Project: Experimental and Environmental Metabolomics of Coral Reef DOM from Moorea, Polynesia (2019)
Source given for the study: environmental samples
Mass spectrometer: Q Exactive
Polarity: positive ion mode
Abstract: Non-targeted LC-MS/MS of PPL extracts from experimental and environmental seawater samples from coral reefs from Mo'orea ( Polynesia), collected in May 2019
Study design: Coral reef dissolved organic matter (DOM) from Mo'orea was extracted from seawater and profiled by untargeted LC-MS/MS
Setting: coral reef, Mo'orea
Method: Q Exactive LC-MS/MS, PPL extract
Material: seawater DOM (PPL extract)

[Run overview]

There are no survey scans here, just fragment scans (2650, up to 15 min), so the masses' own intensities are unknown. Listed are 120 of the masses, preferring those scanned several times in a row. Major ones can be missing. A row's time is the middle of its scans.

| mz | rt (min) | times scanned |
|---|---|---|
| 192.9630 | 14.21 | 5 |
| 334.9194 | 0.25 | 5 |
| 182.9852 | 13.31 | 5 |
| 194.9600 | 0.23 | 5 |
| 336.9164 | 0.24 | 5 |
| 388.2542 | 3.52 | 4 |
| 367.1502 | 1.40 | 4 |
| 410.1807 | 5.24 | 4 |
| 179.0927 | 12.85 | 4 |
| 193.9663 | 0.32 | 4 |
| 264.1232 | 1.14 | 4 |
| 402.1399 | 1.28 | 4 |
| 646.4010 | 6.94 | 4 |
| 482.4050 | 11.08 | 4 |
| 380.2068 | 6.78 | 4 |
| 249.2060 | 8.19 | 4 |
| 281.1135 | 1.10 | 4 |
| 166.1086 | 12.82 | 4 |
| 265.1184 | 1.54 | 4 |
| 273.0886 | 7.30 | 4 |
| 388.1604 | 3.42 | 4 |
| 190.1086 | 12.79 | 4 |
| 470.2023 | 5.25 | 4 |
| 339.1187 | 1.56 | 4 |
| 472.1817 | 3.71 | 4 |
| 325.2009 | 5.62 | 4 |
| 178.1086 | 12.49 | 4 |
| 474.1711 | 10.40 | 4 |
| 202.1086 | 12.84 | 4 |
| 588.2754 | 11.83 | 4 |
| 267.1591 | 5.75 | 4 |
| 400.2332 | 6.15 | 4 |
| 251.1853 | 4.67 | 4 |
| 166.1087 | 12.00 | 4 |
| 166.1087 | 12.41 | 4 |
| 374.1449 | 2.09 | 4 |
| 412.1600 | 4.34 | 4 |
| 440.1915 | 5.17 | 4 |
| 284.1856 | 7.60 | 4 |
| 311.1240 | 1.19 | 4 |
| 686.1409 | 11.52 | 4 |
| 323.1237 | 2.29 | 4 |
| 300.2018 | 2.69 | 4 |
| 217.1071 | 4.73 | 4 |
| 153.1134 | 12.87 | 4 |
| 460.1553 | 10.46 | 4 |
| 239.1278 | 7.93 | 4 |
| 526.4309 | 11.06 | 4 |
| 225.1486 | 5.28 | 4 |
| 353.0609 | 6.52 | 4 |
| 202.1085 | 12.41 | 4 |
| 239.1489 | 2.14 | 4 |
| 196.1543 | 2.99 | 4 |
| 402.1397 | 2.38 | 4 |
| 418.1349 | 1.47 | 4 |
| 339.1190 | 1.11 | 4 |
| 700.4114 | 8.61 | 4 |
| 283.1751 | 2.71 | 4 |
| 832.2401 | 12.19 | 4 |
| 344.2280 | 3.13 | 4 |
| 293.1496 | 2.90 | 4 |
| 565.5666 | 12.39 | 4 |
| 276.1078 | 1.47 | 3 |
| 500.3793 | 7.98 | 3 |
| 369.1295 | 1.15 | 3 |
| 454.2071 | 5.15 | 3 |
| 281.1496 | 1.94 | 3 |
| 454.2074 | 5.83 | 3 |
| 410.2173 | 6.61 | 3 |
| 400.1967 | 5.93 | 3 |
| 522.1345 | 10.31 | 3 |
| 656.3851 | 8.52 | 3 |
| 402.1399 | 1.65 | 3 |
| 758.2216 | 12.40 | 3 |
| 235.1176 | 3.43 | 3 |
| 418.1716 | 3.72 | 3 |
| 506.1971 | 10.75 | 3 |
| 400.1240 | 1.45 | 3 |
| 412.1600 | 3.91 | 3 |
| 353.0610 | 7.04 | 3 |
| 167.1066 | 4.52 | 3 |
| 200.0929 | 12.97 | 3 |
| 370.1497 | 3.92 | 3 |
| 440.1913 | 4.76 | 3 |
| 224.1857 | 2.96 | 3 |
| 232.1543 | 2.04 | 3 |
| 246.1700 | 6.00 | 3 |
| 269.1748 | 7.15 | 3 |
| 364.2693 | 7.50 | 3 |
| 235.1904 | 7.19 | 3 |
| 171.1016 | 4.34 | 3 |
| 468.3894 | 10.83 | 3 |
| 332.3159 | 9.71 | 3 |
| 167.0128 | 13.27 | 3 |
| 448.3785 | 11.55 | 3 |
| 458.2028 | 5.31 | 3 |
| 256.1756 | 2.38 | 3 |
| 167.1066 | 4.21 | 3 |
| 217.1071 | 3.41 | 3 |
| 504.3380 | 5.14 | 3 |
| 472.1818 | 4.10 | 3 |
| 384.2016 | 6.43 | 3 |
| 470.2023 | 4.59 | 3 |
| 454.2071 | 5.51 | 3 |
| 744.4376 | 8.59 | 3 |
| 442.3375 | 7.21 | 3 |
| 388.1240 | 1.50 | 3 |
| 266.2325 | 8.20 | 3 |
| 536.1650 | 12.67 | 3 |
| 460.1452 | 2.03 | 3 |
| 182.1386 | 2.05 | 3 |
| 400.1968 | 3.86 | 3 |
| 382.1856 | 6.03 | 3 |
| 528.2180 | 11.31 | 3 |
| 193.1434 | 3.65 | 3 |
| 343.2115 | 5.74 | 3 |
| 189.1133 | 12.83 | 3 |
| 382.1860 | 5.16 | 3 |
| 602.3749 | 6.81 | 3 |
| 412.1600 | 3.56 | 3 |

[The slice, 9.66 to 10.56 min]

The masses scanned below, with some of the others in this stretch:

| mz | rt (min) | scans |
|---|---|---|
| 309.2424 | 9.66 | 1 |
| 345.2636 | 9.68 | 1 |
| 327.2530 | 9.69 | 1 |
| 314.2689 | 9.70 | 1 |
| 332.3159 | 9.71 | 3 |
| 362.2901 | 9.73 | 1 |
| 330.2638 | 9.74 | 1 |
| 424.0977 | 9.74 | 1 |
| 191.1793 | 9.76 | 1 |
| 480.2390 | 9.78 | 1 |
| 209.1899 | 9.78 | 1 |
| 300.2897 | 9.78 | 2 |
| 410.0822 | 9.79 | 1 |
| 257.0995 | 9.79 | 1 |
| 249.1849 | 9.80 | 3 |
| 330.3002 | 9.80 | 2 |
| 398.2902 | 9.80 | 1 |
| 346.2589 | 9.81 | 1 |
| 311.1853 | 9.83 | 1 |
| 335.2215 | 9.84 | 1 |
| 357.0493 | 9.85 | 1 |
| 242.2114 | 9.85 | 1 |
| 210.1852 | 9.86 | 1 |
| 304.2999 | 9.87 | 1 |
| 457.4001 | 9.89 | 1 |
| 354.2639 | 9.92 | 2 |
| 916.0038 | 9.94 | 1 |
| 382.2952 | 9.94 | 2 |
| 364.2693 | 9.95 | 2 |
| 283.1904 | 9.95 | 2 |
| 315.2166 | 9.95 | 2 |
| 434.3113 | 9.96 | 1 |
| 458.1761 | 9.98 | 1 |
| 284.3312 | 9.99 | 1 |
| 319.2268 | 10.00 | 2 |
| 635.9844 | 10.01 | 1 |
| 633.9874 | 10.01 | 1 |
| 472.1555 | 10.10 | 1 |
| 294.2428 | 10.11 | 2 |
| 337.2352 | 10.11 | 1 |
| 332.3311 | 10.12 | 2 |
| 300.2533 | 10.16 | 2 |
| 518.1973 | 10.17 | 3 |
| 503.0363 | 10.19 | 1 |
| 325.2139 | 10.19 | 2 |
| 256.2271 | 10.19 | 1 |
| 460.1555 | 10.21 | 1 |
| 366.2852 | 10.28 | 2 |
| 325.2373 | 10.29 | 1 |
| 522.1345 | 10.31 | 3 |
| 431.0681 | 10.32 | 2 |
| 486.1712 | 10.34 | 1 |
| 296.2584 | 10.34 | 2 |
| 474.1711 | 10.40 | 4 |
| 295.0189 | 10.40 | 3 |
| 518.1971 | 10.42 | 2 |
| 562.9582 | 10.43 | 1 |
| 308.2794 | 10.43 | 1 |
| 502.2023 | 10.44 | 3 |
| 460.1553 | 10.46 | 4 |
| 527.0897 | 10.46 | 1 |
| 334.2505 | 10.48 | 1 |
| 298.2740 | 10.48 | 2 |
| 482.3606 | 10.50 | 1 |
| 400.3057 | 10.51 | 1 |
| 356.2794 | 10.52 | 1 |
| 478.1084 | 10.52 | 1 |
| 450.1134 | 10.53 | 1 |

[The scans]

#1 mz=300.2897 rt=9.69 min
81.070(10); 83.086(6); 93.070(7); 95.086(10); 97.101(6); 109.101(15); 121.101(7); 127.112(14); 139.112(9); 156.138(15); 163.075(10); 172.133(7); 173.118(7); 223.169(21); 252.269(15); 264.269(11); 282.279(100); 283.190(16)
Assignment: Likely formula C18H37NO2 ([M+H]+, ion C18H38NO2+).
Fragment ions:
282.279: C18H36NO+ (H2O lost)
264.269: C18H34N+ (2 H2O lost)
252.269: C17H34N+ (CH4O2 lost)
172.133: C9H18NO2+ (C9H20 lost)
156.138: C9H18NO+ (C9H20O lost)
139.112: C9H15O+
127.112: C8H15O+ (C10H23NO lost)
121.101: C9H13+
109.101: C8H13+
97.101: C7H13+
95.086: C7H11+
93.070: C7H9+
83.086: C6H11+
81.070: C6H9+

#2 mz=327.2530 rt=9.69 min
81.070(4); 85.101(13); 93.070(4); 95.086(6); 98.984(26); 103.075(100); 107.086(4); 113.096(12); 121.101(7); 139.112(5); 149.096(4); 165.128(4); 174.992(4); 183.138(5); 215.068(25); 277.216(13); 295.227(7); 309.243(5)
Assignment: Likely formula C19H34O4 ([M+H]+, ion C19H35O4+). Likely class: Fatty Acyls.
Fragment ions:
309.243: C19H33O3+ (H2O lost)
295.227: C18H31O3+ (CH4O lost)
277.216: C18H29O2+
183.138: C11H19O2+ (C8H16O2 lost)
139.112: C9H15O+ (C10H20O3 lost)
121.101: C9H13+
113.096: C7H13O+
103.075: C5H11O2+
95.086: C7H11+
85.101: C6H13+
81.070: C6H9+

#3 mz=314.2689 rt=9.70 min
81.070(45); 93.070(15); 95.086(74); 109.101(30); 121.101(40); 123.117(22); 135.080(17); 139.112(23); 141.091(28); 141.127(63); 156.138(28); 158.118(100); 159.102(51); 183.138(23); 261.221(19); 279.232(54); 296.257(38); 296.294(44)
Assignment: Ion formula C18H36NO3+; adduct and structure open. Likely class: Fatty Acyls.
Fragment ions:
279.232: C18H31O2+ (H2O + NH3 lost)
261.221: C18H29O+ (2 H2O + NH3 lost)
183.138: C11H19O2+ (C7H17NO lost)
159.102: C8H15O3+ (C10H21N lost)
158.118: C8H16NO2+ (C10H20O lost)
156.138: C9H18NO+ (C9H18O2 lost)
141.127: C9H17O+ (C9H19NO2 lost)
141.091: C8H13O2+ (C10H23NO lost)
139.112: C9H15O+ (C9H21NO2 lost)
135.080: C9H11O+
123.117: C9H15+ (C9H21NO3 lost)
121.101: C9H13+
109.101: C8H13+
95.086: C7H11+
93.070: C7H9+
81.070: C6H9+

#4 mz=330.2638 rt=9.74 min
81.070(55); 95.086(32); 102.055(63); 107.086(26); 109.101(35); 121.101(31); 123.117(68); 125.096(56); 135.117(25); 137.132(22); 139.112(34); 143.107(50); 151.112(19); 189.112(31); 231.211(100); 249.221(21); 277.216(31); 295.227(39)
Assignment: Ion formula C18H36NO4+; adduct and structure open.
Fragment ions:
295.227: C18H31O3+ (H2O + NH3 lost)
277.216: C18H29O2+ (2 H2O + NH3 lost)
249.221: C17H29O+
231.211: C17H27+
189.112: C9H17O4+ (C9H19N lost)
151.112: C10H15O+
143.107: C8H15O2+ (C10H21NO2 lost)
139.112: C9H15O+ (C9H21NO3 lost)
137.132: C10H17+ (C8H19NO4 lost)
135.117: C10H15+
125.096: C8H13O+
123.117: C9H15+
121.101: C9H13+
109.101: C8H13+
107.086: C8H11+
95.086: C7H11+
81.070: C6H9+

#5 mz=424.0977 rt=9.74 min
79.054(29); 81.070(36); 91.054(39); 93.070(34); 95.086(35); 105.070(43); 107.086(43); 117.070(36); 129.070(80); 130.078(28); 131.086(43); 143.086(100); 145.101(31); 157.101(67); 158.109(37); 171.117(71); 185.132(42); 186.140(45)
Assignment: By mass alone: 171.117 C13H15+, 157.101 C12H13+, 145.101 C11H13+, 143.086 C11H11+, 131.086 C10H11+, 129.070 C10H9+, 117.070 C9H9+, 107.086 C8H11+, 105.070 C8H9+, 95.086 C7H11+, 93.070 C7H9+, 91.054 C7H7+, 81.070 C6H9+, 79.054 C6H7+. Often a marker: 91.054 (benzyl or tropylium); isomers are possible. Formula: undetermined. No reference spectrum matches.

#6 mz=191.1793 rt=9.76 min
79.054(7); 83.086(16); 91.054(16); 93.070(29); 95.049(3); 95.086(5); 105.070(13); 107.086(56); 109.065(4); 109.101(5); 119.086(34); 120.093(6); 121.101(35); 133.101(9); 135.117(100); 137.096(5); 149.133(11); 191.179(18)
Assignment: Ion formula C14H23+; adduct and structure open.
Fragment ions:
191.179: C14H23+ precursor
149.133: C11H17+ (C3H6 lost)
135.117: C10H15+ (C4H8 lost)
133.101: C10H13+ (C4H10 lost)
121.101: C9H13+ (C5H10 lost)
119.086: C9H11+ (C5H12 lost)
109.101: C8H13+ (C6H10 lost)
107.086: C8H11+ (C6H12 lost)
105.070: C8H9+ (C6H14 lost)
95.086: C7H11+ (C7H12 lost)
93.070: C7H9+ (C7H14 lost)
91.054: C7H7+ (C7H16 lost)
83.086: C6H11+ (C8H12 lost)
79.054: C6H7+ (C8H16 lost)

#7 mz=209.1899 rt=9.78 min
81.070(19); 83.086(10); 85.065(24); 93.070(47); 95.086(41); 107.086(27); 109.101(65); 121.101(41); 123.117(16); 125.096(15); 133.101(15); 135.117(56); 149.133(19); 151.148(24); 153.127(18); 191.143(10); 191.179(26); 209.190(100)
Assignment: Ion formula C14H25O+; adduct and structure open.
Fragment ions:
209.190: C14H25O+ precursor
191.179: C14H23+ (H2O lost)
153.127: C10H17O+ (C4H8 lost)
151.148: C11H19+ (C3H6O lost)
149.133: C11H17+ (C3H8O lost)
135.117: C10H15+ (C4H10O lost)
125.096: C8H13O+ (C6H12 lost)
123.117: C9H15+ (C5H10O lost)
121.101: C9H13+ (C5H12O lost)
109.101: C8H13+ (C6H12O lost)
107.086: C8H11+ (C6H14O lost)
95.086: C7H11+ (C7H14O lost)
93.070: C7H9+ (C7H16O lost)
85.065: C5H9O+ (C9H16 lost)
83.086: C6H11+ (C8H14O lost)
81.070: C6H9+ (C8H16O lost)

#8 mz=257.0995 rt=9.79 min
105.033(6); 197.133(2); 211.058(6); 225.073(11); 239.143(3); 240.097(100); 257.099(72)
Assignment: Likely formula C16H16OS ([M+H]+, ion C16H17OS+).
Structure candidates for C16H16OS [M+H]+, most likely first:
0.04 3-ethyl-8-methyl-6H-benzo[c]thiochromene 5-oxide, CCc1ccc2c(c1)S(=O)Cc1cc(C)ccc1-2
0.03 2,9,9-trimethylthioxanthene 10-oxide, Cc1ccc2c(c1)C(C)(C)c1ccccc1S2=O
0.03 CCc1ccc2c(c1)S(=O)c1cc(CC)ccc1-2 (in silico)
0.90 something else
Fragment ions:
257.099: C16H17OS+ precursor
240.097: C16H16S+•
225.073: C15H13S+ (CH4O lost)
211.058: C14H11S+ (C2H6O lost)
105.033: C7H5O+ (C9H12S lost)

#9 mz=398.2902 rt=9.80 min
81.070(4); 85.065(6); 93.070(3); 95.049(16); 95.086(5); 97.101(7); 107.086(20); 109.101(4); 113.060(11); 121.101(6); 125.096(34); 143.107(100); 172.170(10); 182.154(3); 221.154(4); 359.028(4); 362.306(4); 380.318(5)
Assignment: Likely formula C22H36O5 ([M+NH4]+, ion C22H40NO5+). Likely class: Prenol lipids.
Fragment ions:
221.154: C14H21O2+ (C8H19NO3 lost)
172.170: C10H22NO+
143.107: C8H15O2+
125.096: C8H13O+
121.101: C9H13+
113.060: C6H9O2+
107.086: C8H11+
97.101: C7H13+
95.086: C7H11+
95.049: C6H7O+
85.065: C5H9O+
81.070: C6H9+

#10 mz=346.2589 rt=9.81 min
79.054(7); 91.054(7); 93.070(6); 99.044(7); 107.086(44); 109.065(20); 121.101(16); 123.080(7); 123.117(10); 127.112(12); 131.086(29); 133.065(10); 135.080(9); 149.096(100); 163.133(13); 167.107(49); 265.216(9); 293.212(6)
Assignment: Ion formula C18H36NO5+; adduct and structure open.
Fragment ions:
293.212: C18H29O3+ (2 H2O + NH3 lost)
265.216: C17H29O2+
167.107: C10H15O2+
163.133: C8H19O3+ (C10H17NO2 lost)
149.096: C10H13O+
135.080: C9H11O+
133.065: C9H9O+
131.086: C10H11+
127.112: C8H15O+
123.117: C9H15+
123.080: C8H11O+
121.101: C9H13+
109.065: C7H9O+
107.086: C8H11+
99.044: C5H7O2+
93.070: C7H9+
91.054: C7H7+
79.054: C6H7+

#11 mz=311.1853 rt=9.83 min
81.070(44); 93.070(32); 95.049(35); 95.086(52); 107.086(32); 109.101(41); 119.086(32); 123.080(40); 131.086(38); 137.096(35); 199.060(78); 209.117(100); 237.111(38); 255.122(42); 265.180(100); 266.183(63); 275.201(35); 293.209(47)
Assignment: Likely formula C17H26O5 ([M+H]+, ion C17H27O5+).
Fragment ions:
265.180: C16H25O3+ (CH2O2 lost)
255.122: C13H19O5+ (C4H8 lost)
237.111: C13H17O4+ (C4H10O lost)
209.117: C12H17O3+ (C5H10O2 lost)
199.060: C9H11O5+ (C8H16 lost)
137.096: C9H13O+ (C8H14O4 lost)
131.086: C10H11+ (C7H16O5 lost)
123.080: C8H11O+ (C9H16O4 lost)
119.086: C9H11+ (C8H16O5 lost)
109.101: C8H13+
107.086: C8H11+
95.086: C7H11+
95.049: C6H7O+
93.070: C7H9+
81.070: C6H9+

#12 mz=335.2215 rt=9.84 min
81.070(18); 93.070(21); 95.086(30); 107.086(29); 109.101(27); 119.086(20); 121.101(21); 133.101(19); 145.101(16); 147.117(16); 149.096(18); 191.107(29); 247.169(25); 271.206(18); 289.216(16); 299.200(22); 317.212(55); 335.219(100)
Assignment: Neutral losses: 2 H2O to 299.200, CH2O2 to 289.216, CH2O2 + H2O to 271.206. By mass alone: 149.096 C10H13O+, 147.117 C11H15+, 145.101 C11H13+, 133.101 C10H13+, 121.101 C9H13+, 119.086 C9H11+, 109.101 C8H13+, 107.086 C8H11+, 95.086 C7H11+, 93.070 C7H9+, 81.070 C6H9+. Formula: undetermined. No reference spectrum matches.

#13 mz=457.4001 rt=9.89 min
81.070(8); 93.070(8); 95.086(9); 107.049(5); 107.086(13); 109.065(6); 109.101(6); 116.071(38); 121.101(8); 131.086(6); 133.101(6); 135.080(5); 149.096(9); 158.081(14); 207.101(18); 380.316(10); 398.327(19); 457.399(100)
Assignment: Neutral losses: C3H9N to 398.327. Ranked ion formulas (unconfirmed): C26H53N2O4+ 0.71. Assuming C26H53N2O4+: assigned ions: 398.327 C23H44NO4+, 380.316 C23H42NO3+, 207.101 C12H15O3+, 158.081 C7H12NO3+, 149.096 C10H13O+, 135.080 C9H11O+, 133.101 C10H13+, 131.086 C10H11+, 121.101 C9H13+, 116.071 C5H10NO2+, 109.101 C8H13+, 109.065 C7H9O+, 107.086 C8H11+, 107.049 C7H7O+, 95.086 C7H11+, 93.070 C7H9+, 81.070 C6H9+. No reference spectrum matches.

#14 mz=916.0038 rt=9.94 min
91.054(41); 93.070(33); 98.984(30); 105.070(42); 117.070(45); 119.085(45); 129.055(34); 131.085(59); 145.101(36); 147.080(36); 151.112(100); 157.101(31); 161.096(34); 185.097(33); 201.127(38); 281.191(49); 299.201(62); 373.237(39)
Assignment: By mass alone: 157.101 C12H13+, 151.112 C10H15O+, 145.101 C11H13+, 131.085 C10H11+, 129.055 C6H9O3+, 119.085 C9H11+, 117.070 C9H9+, 105.070 C8H9+, 93.070 C7H9+, 91.054 C7H7+. Often a marker: 91.054 (benzyl or tropylium); isomers are possible. Formula: undetermined. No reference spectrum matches.

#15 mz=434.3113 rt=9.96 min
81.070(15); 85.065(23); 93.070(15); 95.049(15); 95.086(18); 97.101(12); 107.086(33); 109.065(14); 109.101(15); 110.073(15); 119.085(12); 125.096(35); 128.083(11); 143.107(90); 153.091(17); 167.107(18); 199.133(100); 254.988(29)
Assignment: Likely formula C22H40O7 ([M+NH4]+, ion C22H44NO7+).
Fragment ions:
199.133: C11H19O3+
167.107: C10H15O2+
153.091: C9H13O2+
143.107: C8H15O2+
125.096: C8H13O+
119.085: C9H11+
109.101: C8H13+
109.065: C7H9O+
107.086: C8H11+
97.101: C7H13+
95.086: C7H11+
95.049: C6H7O+
93.070: C7H9+
85.065: C5H9O+
81.070: C6H9+

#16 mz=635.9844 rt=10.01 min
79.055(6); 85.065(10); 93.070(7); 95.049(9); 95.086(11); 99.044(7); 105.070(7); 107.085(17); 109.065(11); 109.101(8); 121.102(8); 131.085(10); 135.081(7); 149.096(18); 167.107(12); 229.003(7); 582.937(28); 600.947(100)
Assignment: Neutral losses: H2O + NH3 to 600.947. By mass alone: 167.107 C10H15O2+, 149.096 C10H13O+, 135.081 C9H11O+, 131.085 C10H11+, 121.102 C9H13+, 109.101 C8H13+, 109.065 C7H9O+, 107.085 C8H11+, 105.070 C8H9+, 99.044 C5H7O2+, 95.086 C7H11+, 95.049 C6H7O+, 93.070 C7H9+, 85.065 C5H9O+, 79.055 C6H7+. Formula: undetermined. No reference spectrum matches.

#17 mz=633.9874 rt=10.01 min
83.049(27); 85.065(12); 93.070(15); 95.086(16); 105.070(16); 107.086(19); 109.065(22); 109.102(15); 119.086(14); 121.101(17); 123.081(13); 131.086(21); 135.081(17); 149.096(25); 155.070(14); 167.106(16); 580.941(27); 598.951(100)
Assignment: Neutral losses: H2O + NH3 to 598.951. By mass alone: 155.070 C8H11O3+, 149.096 C10H13O+, 135.081 C9H11O+, 131.086 C10H11+, 121.101 C9H13+, 119.086 C9H11+, 109.102 C8H13+, 109.065 C7H9O+, 107.086 C8H11+, 105.070 C8H9+, 95.086 C7H11+, 93.070 C7H9+, 85.065 C5H9O+, 83.049 C5H7O+. Formula: undetermined. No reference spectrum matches.

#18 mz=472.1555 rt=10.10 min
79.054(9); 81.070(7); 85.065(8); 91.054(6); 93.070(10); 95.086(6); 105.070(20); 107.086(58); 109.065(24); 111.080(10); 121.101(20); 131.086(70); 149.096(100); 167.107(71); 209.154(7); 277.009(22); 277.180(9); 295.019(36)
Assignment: By mass alone: 167.107 C10H15O2+, 149.096 C10H13O+, 131.086 C10H11+, 121.101 C9H13+, 111.080 C7H11O+, 109.065 C7H9O+, 107.086 C8H11+, 105.070 C8H9+, 95.086 C7H11+, 93.070 C7H9+, 91.054 C7H7+, 85.065 C5H9O+, 81.070 C6H9+, 79.054 C6H7+. Ranked ion formulas (unconfirmed): C28H23FNO5+ 0.17; C19H26N3O11+ 0.13. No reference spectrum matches.

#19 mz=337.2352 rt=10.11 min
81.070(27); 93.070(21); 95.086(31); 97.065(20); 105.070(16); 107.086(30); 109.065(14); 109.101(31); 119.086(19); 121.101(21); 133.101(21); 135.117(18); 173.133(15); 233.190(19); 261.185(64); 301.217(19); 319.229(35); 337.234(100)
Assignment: Best ion formula, uncertain: C18H34NaO4+. This ion alone may not settle the call.
Fragment ions:
337.234: C18H34NaO4+ precursor
233.190: C16H25O+
173.133: C13H17+
135.117: C10H15+
133.101: C10H13+
121.101: C9H13+
119.086: C9H11+
109.101: C8H13+
109.065: C7H9O+
107.086: C8H11+
105.070: C8H9+
97.065: C6H9O+
95.086: C7H11+
93.070: C7H9+
81.070: C6H9+

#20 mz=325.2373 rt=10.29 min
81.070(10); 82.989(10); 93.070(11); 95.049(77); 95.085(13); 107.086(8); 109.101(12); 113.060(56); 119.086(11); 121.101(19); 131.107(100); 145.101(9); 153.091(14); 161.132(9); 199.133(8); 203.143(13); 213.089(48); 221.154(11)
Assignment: Likely formula C19H32O4 ([M+H]+, ion C19H33O4+).
Fragment ions:
221.154: C14H21O2+ (C5H12O2 lost)
199.133: C11H19O3+ (C8H14O lost)
161.132: C12H17+ (C7H16O4 lost)
153.091: C9H13O2+ (C10H20O2 lost)
145.101: C11H13+
131.107: C7H15O2+ (C12H18O2 lost)
121.101: C9H13+
119.086: C9H11+
113.060: C6H9O2+
109.101: C8H13+
107.086: C8H11+
95.085: C7H11+
95.049: C6H7O+
93.070: C7H9+
81.070: C6H9+

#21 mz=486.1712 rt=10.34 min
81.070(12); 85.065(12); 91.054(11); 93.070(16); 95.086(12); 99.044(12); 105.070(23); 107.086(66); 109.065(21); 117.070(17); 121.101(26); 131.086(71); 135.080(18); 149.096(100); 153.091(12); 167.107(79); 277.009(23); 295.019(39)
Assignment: By mass alone: 167.107 C10H15O2+, 153.091 C9H13O2+, 149.096 C10H13O+, 135.080 C9H11O+, 131.086 C10H11+, 121.101 C9H13+, 117.070 C9H9+, 109.065 C7H9O+, 107.086 C8H11+, 105.070 C8H9+, 99.044 C5H7O2+, 95.086 C7H11+, 93.070 C7H9+, 91.054 C7H7+, 85.065 C5H9O+, 81.070 C6H9+. Ranked ion formulas (unconfirmed): C20H28N3O11+ 0.19; C29H25FNO5+ 0.15. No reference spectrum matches.

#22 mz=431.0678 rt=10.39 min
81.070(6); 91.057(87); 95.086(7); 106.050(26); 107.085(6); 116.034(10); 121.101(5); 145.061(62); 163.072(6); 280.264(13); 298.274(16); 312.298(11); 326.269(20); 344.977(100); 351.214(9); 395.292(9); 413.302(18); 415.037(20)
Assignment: By mass alone: 145.061 C5H9N2O3+, 121.101 C9H13+, 116.034 C4H6NO3+, 107.085 C8H11+, 106.050 C3H8NO3+, 95.086 C7H11+, 81.070 C6H9+. Formula: undetermined. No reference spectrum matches.

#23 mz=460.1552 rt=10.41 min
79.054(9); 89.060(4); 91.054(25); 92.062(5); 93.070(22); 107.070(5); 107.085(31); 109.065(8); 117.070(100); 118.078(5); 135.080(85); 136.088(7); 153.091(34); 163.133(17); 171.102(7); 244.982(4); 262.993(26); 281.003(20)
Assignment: By mass alone: 171.102 C9H15O3+, 163.133 C8H19O3+, 153.091 C9H13O2+, 135.080 C9H11O+, 117.070 C9H9+, 109.065 C7H9O+, 107.085 C8H11+, 93.070 C7H9+, 91.054 C7H7+, 79.054 C6H7+. Often a marker: 91.054 (benzyl or tropylium); isomers are possible. Formula: undetermined. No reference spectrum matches.

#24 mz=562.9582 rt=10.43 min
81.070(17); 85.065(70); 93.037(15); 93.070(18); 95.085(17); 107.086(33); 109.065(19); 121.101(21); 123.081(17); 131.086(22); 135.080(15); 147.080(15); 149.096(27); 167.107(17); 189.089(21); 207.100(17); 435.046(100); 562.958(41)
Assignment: By mass alone: 167.107 C10H15O2+, 149.096 C10H13O+, 135.080 C9H11O+, 131.086 C10H11+, 123.081 C8H11O+, 121.101 C9H13+, 109.065 C7H9O+, 107.086 C8H11+, 95.085 C7H11+, 93.070 C7H9+, 85.065 C5H9O+, 81.070 C6H9+. Formula: undetermined. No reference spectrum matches.

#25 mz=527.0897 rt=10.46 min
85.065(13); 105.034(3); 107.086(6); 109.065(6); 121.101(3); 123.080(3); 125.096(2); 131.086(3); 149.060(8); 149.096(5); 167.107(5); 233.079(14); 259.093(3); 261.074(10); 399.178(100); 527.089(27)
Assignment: By mass alone: 109.065 C7H9O+, 107.086 C8H11+, 85.065 C5H9O+. Formula: undetermined. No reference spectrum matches.

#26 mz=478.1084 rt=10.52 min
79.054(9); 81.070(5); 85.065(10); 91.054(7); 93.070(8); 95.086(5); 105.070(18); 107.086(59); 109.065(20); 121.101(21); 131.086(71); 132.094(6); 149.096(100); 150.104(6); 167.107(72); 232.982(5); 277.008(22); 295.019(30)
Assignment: By mass alone: 167.107 C10H15O2+, 149.096 C10H13O+, 131.086 C10H11+, 121.101 C9H13+, 109.065 C7H9O+, 107.086 C8H11+, 105.070 C8H9+, 95.086 C7H11+, 93.070 C7H9+, 91.054 C7H7+, 85.065 C5H9O+, 81.070 C6H9+, 79.054 C6H7+. Ranked ion formulas (unconfirmed): C16H26NNaO12P+ 0.24. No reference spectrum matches.

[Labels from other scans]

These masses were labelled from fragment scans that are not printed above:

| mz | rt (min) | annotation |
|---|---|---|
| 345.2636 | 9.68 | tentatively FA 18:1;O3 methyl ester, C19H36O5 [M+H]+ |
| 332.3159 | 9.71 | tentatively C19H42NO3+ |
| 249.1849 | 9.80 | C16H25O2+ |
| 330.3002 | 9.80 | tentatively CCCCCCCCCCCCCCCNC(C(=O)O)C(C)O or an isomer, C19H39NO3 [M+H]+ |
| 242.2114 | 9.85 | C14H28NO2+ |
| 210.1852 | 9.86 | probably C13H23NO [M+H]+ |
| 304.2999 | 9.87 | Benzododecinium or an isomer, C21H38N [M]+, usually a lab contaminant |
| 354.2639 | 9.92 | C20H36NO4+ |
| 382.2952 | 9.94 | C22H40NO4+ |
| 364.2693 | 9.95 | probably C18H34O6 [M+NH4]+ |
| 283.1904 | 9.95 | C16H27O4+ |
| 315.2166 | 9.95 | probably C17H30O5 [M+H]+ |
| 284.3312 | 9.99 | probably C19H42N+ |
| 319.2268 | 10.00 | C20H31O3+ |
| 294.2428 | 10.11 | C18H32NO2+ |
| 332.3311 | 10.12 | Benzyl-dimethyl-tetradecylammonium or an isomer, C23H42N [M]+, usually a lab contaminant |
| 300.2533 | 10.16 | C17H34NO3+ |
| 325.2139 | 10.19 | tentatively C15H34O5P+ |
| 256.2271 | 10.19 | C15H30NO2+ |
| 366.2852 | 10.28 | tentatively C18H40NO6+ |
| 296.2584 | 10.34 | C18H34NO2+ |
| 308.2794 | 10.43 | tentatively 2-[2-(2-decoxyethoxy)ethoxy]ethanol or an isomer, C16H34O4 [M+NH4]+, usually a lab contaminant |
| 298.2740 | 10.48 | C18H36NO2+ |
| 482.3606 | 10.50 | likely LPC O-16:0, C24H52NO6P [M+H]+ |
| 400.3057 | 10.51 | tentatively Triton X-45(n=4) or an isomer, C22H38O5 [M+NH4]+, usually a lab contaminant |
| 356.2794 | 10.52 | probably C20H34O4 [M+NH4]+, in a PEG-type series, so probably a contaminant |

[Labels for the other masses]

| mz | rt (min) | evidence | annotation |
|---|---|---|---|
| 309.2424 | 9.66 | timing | probably [M+H-2H2O]+ of the molecule that gives 345.2636 (tentatively FA 18:1;O3 methyl ester) |
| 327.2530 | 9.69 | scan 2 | probably C19H34O4 [M+H]+ |
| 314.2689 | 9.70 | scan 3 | C18H36NO3+ |
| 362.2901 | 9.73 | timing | probably [M+NH4]+ of the molecule that gives 345.2636 (tentatively FA 18:1;O3 methyl ester) |
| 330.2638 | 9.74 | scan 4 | C18H36NO4+ |
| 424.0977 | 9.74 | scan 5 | no label |
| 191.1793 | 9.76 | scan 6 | C14H23+ |
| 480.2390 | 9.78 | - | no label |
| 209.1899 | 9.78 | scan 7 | C14H25O+ |
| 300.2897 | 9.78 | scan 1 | probably C18H37NO2 [M+H]+ |
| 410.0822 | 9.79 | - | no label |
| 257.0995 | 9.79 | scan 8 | probably C16H16OS [M+H]+ |
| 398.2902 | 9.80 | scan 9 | probably C22H36O5 [M+NH4]+ |
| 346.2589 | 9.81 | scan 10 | C18H36NO5+ |
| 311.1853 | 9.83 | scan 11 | probably C17H26O5 [M+H]+ |
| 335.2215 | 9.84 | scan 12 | no label |
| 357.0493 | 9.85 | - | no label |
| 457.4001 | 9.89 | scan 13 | no label |
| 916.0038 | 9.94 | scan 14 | no label |
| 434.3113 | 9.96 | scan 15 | probably C22H40O7 [M+NH4]+ |
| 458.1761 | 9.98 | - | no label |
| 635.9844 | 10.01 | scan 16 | no label |
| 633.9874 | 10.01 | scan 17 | no label |
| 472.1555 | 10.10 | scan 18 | no label |
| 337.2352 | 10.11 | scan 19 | tentatively C18H34NaO4+ |
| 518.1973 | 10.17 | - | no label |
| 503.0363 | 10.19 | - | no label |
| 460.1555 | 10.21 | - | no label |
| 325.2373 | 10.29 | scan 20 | probably C19H32O4 [M+H]+ |
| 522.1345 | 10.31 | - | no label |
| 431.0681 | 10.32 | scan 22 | no label |
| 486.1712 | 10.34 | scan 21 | no label |
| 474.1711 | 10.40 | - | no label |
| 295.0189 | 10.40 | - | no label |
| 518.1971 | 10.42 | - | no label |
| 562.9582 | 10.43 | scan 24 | no label |
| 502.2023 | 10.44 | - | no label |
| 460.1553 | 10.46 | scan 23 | no label |
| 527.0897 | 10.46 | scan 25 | no label |
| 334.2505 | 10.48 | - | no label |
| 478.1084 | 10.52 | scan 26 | no label |
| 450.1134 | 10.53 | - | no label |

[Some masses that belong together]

- At 9.68 min, 3 masses probably come from one molecule, tentatively FA 18:1;O3 methyl ester (C19H36O5): 345.2636 [M+H]+, 362.2901 [M+NH4]+ and 309.2424 [M+H-2H2O]+.